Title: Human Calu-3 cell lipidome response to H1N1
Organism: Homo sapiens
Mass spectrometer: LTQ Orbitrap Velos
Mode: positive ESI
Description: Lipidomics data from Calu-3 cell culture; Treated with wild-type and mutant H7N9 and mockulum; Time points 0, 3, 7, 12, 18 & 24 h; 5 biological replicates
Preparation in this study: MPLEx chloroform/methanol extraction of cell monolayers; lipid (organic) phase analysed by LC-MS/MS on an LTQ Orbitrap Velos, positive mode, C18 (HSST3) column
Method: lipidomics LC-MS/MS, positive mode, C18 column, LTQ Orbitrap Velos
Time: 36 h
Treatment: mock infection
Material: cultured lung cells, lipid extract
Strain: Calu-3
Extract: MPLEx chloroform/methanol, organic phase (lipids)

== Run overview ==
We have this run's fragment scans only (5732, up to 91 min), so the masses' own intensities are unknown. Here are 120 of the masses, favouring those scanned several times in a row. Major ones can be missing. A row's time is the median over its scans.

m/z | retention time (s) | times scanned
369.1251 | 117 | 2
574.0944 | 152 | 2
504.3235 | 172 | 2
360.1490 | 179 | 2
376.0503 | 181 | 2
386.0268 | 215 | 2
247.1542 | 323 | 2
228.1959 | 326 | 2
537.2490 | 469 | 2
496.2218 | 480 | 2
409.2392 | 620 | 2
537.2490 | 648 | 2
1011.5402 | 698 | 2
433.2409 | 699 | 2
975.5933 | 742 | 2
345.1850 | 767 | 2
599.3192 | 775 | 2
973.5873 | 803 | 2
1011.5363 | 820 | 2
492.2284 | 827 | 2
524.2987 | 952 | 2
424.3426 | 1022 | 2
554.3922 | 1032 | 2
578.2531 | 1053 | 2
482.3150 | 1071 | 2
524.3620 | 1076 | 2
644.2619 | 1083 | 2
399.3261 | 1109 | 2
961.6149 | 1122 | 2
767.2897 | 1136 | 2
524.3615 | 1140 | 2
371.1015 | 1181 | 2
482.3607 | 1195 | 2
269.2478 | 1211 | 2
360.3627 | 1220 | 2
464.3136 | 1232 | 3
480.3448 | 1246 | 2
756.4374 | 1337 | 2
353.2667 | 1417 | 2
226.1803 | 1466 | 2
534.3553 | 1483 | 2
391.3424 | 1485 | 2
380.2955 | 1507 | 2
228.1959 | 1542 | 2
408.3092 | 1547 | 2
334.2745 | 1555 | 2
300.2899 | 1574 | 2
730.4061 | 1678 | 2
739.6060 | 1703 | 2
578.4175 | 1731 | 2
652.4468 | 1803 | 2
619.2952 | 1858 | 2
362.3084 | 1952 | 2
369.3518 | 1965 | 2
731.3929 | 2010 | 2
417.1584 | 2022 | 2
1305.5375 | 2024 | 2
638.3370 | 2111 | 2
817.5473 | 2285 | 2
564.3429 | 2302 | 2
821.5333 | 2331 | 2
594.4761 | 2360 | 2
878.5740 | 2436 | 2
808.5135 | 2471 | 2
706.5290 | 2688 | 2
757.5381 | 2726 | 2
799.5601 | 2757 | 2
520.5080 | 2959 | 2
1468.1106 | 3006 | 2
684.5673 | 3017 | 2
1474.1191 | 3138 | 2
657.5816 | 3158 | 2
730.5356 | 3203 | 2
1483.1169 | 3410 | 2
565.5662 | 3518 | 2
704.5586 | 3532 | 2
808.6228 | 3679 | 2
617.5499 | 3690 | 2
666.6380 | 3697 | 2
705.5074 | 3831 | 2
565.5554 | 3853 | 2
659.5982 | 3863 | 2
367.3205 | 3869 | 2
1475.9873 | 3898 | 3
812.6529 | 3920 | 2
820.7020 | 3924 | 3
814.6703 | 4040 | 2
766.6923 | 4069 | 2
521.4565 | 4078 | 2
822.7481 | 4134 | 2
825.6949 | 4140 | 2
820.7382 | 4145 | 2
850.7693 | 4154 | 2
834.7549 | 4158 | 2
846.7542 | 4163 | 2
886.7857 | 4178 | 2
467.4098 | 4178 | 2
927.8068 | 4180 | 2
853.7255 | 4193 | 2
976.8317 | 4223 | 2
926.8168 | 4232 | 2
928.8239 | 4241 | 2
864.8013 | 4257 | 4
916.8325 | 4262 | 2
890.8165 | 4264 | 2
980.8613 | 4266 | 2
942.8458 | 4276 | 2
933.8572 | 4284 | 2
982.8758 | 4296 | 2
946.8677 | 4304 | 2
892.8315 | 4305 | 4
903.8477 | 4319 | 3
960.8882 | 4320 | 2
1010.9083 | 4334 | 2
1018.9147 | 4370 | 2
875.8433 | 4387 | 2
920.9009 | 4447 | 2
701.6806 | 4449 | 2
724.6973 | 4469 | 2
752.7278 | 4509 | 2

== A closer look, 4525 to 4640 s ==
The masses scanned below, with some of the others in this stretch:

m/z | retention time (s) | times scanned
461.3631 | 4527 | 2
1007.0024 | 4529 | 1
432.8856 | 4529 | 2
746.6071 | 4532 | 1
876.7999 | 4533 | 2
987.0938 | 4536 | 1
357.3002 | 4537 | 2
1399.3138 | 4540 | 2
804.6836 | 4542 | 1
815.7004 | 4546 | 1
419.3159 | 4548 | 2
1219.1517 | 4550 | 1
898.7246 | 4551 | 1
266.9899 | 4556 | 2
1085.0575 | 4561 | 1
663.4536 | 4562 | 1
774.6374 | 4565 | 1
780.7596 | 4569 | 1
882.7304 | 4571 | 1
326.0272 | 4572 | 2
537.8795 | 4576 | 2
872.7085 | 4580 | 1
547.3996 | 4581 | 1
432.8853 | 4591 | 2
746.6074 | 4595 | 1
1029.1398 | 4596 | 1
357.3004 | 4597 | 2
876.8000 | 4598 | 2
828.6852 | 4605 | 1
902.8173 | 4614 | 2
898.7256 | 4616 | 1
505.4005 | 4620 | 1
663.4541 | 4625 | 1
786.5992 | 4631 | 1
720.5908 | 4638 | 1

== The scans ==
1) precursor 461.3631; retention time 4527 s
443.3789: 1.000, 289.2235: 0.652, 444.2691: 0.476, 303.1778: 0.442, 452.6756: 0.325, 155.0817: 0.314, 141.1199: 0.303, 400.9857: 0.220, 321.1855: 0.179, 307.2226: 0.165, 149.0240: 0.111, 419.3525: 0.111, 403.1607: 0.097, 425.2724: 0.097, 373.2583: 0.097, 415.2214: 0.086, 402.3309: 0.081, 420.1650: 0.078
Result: Precursor loses C2H2O to 419.3525. Small ions: 155.0817 C7H11N2O2+.

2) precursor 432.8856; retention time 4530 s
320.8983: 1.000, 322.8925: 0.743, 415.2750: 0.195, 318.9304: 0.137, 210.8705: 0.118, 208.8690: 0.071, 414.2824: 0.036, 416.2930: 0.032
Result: Likely inorganic or metal-containing ion.

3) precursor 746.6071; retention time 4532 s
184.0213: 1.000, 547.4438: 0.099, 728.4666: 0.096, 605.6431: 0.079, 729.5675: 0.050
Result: Tentative composition C42H85NO7P+. This scan alone may not settle the call. Much of the strong signal is not assigned to this ion.

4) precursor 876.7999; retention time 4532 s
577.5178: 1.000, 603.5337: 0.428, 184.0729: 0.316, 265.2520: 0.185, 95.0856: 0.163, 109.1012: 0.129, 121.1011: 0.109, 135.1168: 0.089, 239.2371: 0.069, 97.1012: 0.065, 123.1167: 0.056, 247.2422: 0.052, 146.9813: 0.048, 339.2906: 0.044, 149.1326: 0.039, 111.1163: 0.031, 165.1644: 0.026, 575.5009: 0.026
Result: Lipid: TG 52:2 (C55H102O6, [M+NH4]+).
Assigned peaks: 95.0856: C7H11+; 97.1012: C7H13+; 109.1012: C8H13+; 121.1011: C9H13+; 123.1167: C9H15+; 135.1168: C10H15+; 239.2371: C16H31O+; 247.2422: C18H31+; 265.2520: C18H33O+; 339.2906: C21H39O3+; 577.5178: C37H69O4+; 603.5337: C39H71O4+

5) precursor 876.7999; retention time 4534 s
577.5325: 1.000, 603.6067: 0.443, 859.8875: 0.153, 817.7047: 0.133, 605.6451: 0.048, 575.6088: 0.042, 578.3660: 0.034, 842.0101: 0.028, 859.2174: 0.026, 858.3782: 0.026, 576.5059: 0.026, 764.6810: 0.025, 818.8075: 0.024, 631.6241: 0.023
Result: Tentative composition C55H106NO6+. This scan alone may not settle the call.

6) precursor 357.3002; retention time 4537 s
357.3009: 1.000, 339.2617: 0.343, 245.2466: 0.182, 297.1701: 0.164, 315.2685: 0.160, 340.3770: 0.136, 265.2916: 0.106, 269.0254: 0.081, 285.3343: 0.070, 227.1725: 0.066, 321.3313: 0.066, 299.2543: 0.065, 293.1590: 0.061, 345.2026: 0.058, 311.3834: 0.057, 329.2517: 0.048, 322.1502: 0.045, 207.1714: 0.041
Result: Ion formula C21H41O4+; adduct and structure open. This scan alone may not settle the call.

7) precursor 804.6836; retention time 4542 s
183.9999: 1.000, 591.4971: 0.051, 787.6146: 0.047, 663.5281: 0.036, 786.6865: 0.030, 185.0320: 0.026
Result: Tentative composition C46H95NO7P+. This scan alone may not settle the call.
Assigned peaks: 183.9999: C3H7NO6P+

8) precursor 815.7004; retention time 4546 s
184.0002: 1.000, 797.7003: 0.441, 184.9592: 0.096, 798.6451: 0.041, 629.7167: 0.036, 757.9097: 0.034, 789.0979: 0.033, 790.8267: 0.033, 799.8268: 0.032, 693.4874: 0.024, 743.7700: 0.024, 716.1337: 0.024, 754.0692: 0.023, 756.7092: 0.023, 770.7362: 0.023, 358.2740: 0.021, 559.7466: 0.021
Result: A weak lead: PE-Cer 45:1;O2, C47H95N2O6P, [M+H]+.
Assigned peaks: 184.0002: C3H7NO6P+

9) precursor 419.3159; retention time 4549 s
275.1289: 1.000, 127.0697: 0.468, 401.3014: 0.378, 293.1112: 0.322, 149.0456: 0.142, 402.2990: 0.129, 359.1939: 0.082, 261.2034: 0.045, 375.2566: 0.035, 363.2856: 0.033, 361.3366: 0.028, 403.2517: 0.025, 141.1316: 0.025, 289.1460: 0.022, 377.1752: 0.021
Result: Tentative composition C26H43O4+. This scan alone may not settle the call. Much of the strong signal is not assigned to this ion.

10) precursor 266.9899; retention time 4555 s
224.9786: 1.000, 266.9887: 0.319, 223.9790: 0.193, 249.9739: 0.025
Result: Likely inorganic or metal-containing ion.

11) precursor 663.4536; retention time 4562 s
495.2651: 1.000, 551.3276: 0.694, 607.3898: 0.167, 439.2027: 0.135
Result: [M+H]+ of C42H63O4P, probably Tris(2,4-di-tert-butylphenyl)phosphate, CC(C)(C)c1ccc(OP(=O)(Oc2ccc(C(C)(C)C)cc2C(C)(C)C)Oc2ccc(C(C)(C)C)cc2C(C)(C)C)c(C(C)(C)C)c1. Likely class: Organic phosphoric acids and derivatives.
Chance of each structure for C42H63O4P [M+H]+: Tris(2,4-di-tert-butylphenyl)phosphate, CC(C)(C)c1ccc(OP(=O)(Oc2ccc(C(C)(C)C)cc2C(C)(C)C)Oc2ccc(C(C)(C)C)cc2C(C)(C)C)c(C(C)(C)C)c1, p=80%; tris(3,5-ditert-butylphenyl) phosphate, CC(C)(C)c1cc(OP(=O)(Oc2cc(C(C)(C)C)cc(C(C)(C)C)c2)Oc2cc(C(C)(C)C)cc(C(C)(C)C)c2)cc(C(C)(C)C)c1, p=4%; other, p=16%
Assigned peaks: 439.2027: C26H32O4P+; 495.2651: C30H40O4P+ loss of C12H24; 551.3276: C34H48O4P+ loss of C8H16; 607.3898: C38H56O4P+ loss of C4H8

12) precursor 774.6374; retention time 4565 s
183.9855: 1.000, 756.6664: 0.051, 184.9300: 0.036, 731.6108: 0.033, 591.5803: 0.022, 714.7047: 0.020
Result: Ion formula C44H89NO7P+; adduct and structure open. This scan alone may not settle the call. Much of the strong signal is not assigned to this ion.

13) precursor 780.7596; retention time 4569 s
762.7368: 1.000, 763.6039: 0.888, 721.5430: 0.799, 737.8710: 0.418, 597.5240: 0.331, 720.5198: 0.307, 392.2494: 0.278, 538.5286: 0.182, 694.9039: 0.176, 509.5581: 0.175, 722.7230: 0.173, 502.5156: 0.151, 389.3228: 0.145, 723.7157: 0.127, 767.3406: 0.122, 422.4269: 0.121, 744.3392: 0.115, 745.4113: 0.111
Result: Tentative composition C53H98NO2+.

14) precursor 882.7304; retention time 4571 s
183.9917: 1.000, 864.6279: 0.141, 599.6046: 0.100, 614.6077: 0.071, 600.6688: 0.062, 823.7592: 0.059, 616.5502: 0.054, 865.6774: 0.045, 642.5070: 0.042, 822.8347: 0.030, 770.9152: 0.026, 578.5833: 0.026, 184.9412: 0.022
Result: Tentative composition C52H101NO7P+. This scan alone may not settle the call.
Assigned peaks: 183.9917: C7H5O4P+•; 614.6077: C38H80NO4+

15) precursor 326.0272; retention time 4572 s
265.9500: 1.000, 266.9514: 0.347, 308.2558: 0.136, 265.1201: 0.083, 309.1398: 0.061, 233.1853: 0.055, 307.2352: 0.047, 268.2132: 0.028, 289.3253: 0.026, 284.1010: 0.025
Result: Likely inorganic or metal-containing ion. This scan alone may not settle the call.

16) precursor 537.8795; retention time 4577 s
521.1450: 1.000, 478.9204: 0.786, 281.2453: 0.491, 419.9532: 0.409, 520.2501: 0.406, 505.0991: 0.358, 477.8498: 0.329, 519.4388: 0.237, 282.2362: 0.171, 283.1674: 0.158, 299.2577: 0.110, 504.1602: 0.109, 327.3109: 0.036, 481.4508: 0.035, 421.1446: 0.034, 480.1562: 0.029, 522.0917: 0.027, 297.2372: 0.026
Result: Likely inorganic or metal-containing ion. This scan alone may not settle the call.

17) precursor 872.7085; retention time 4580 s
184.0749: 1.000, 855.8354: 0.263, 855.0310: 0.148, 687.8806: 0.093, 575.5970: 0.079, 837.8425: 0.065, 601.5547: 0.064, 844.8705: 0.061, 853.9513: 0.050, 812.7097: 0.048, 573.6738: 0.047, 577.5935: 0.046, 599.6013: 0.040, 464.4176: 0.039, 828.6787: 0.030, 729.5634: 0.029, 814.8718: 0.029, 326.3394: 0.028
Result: C50H99NO8P+; most likely C50H98NO8P as [M+H]+. No structure assigned.
Assigned peaks: 184.0749: C12H10NO+; 577.5935: C39H77O2+; 601.5547: C40H73O3+

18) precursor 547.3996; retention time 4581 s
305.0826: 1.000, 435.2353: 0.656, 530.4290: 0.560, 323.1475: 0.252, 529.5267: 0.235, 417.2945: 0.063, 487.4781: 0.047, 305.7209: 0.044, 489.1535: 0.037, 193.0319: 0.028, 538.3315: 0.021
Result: Ion formula C33H55O6+; adduct and structure open. This scan alone may not settle the call. Much of the strong signal is not assigned to this ion.

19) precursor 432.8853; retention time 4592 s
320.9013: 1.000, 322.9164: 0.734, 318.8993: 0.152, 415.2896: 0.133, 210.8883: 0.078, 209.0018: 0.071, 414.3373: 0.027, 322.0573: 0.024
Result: Likely inorganic or metal-containing ion. This scan alone may not settle the call.

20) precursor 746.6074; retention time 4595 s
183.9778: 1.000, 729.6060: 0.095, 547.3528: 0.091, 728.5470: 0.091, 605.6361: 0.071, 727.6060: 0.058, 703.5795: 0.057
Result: Tentative composition C42H85NO7P+. This scan alone may not settle the call.

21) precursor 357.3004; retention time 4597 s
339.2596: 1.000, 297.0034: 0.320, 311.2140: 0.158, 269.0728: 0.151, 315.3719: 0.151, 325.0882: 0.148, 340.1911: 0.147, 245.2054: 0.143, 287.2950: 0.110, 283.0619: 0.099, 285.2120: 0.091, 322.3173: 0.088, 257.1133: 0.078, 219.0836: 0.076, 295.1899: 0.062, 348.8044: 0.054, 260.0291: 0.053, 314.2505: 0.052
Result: Tentative composition C21H41O4+. This scan alone may not settle the call. Much of the strong signal is not assigned to this ion.

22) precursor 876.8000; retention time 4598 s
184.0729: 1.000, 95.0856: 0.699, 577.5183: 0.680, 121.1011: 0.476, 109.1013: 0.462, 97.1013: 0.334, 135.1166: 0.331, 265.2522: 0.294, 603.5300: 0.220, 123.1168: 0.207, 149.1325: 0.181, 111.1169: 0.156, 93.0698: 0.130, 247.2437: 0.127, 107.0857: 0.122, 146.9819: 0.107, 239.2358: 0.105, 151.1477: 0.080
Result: Level 3: TG 52:2 | C55H102O6 | [M+NH4]+. Sum composition; the individual chains are not resolved.
Assigned peaks: 93.0698: C7H9+; 95.0856: C7H11+; 97.1013: C7H13+; 107.0857: C8H11+; 109.1013: C8H13+; 111.1169: C8H15+; 121.1011: C9H13+; 123.1168: C9H15+; 135.1166: C10H15+; 149.1325: C11H17+; 151.1477: C11H19+; 239.2358: C16H31O+; 265.2522: C18H33O+; 577.5183: C37H69O4+

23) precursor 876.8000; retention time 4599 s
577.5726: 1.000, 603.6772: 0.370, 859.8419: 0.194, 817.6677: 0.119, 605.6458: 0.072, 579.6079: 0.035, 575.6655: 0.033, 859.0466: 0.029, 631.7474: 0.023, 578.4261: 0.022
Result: Tentative composition C55H106NO6+.

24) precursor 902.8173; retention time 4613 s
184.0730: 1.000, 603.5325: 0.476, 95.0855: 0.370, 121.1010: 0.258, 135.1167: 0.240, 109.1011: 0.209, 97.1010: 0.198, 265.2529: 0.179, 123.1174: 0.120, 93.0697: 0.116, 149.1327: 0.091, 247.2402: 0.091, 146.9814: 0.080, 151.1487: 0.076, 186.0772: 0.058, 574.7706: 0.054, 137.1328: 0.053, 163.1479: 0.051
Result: [M+NH4]+ of TG 54:3, C57H104O6 (rule-based lipid annotation).
Assigned peaks: 93.0697: C7H9+; 95.0855: C7H11+; 97.1010: C7H13+; 109.1011: C8H13+; 121.1010: C9H13+; 123.1174: C9H15+; 135.1167: C10H15+; 137.1328: C10H17+; 149.1327: C11H17+; 151.1487: C11H19+; 163.1479: C12H19+; 265.2529: C18H33O+; 603.5325: C39H71O4+

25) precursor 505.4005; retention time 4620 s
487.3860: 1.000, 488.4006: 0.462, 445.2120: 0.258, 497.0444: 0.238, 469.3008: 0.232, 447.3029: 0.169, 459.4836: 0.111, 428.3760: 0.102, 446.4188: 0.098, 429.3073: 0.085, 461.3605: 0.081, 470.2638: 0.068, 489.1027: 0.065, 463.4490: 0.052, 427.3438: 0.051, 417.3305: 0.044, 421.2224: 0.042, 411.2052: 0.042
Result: Tentative composition C30H53N2O4+.

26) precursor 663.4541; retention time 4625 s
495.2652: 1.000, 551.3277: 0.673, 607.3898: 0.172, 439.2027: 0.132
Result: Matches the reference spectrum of Tris(2,4-di-tert-butylphenyl)phosphate. Formula C42H63O4P, ion [M+H]+, structure CC(C)(C)c1ccc(OP(=O)(Oc2ccc(C(C)(C)C)cc2C(C)(C)C)Oc2ccc(C(C)(C)C)cc2C(C)(C)C)c(C(C)(C)C)c1. Class: Organic phosphoric acids and derivatives.
Assigned peaks: 439.2027: C26H32O4P+; 495.2652: C30H40O4P+ loss of C12H24; 551.3277: C34H48O4P+ loss of C8H16; 607.3898: C38H56O4P+ loss of C4H8

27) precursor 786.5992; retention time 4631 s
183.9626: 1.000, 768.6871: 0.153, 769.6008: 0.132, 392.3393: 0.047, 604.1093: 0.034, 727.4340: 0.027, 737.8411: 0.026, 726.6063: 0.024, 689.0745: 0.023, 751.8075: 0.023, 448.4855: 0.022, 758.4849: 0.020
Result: Tentative composition C44H85NO8P+. This scan alone may not settle the call.

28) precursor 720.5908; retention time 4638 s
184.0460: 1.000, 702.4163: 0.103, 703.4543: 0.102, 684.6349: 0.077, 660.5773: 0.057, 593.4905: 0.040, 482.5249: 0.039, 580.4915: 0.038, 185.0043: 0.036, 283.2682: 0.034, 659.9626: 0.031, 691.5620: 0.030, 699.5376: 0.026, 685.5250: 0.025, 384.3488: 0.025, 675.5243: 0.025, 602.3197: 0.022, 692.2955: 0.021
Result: Ion formula C40H83NO7P+; adduct and structure open.

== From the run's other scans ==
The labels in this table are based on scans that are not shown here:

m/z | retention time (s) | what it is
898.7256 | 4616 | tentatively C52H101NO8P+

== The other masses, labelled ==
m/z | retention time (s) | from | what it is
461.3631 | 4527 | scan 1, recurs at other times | no label (perhaps background, or a peak's tail)
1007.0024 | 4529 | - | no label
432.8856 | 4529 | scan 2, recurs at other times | probably an inorganic or metal-containing ion (perhaps background, or a peak's tail)
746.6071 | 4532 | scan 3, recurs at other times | tentatively C42H85NO7P+ (the spectrum may be mixed) (perhaps background, or a peak's tail)
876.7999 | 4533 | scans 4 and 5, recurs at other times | TG 52:2, C55H102O6 [M+NH4]+ (perhaps background, or a peak's tail)
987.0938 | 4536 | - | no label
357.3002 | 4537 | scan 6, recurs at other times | probably C21H41O4+ (perhaps background, or a peak's tail)
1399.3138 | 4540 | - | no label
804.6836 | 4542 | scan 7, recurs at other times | tentatively C46H95NO7P+ (perhaps background, or a peak's tail)
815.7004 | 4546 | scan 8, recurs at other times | tentatively PE-Cer 45:1;O2, C47H95N2O6P [M+H]+ (perhaps background, or a peak's tail)
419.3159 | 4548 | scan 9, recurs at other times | tentatively C26H43O4+ (the spectrum may be mixed) (perhaps background, or a peak's tail)
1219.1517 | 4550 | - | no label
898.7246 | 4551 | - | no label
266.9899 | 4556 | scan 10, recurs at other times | probably an inorganic or metal-containing ion (perhaps background, or a peak's tail)
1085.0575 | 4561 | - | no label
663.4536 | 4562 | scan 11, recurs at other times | likely Tris(2,4-di-tert-butylphenyl)phosphate, C42H63O4P [M+H]+, usually a lab contaminant (perhaps background, or a peak's tail)
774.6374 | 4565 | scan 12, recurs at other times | probably C44H89NO7P+ (the spectrum may be mixed) (perhaps background, or a peak's tail)
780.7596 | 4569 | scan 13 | tentatively C53H98NO2+
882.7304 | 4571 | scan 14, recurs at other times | tentatively C52H101NO7P+ (perhaps background, or a peak's tail)
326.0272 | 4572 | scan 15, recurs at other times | probably an inorganic or metal-containing ion (perhaps background, or a peak's tail)
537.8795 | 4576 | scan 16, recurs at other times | probably an inorganic or metal-containing ion (perhaps background, or a peak's tail)
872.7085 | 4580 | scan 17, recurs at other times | probably C50H98NO8P [M+H]+ (perhaps background, or a peak's tail)
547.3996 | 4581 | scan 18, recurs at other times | probably C33H55O6+ (the spectrum may be mixed) (perhaps background, or a peak's tail)
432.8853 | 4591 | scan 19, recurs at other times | probably an inorganic or metal-containing ion (perhaps background, or a peak's tail)
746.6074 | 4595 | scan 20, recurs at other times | tentatively C42H85NO7P+ (perhaps background, or a peak's tail)
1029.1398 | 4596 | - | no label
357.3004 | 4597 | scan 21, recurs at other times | tentatively C21H41O4+ (the spectrum may be mixed) (perhaps background, or a peak's tail)
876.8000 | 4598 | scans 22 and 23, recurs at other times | TG 52:2, C55H102O6 [M+NH4]+ (perhaps background, or a peak's tail)
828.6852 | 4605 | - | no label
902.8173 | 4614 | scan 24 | TG 54:3, C57H104O6 [M+NH4]+
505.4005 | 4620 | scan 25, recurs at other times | tentatively C30H53N2O4+ (perhaps background, or a peak's tail)
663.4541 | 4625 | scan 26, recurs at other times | putatively Tris(2,4-di-tert-butylphenyl)phosphate, C42H63O4P [M+H]+, usually a lab contaminant (perhaps background, or a peak's tail)
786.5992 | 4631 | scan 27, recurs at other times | tentatively C44H85NO8P+ (perhaps background, or a peak's tail)
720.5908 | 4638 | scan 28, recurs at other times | probably C40H83NO7P+ (perhaps background, or a peak's tail)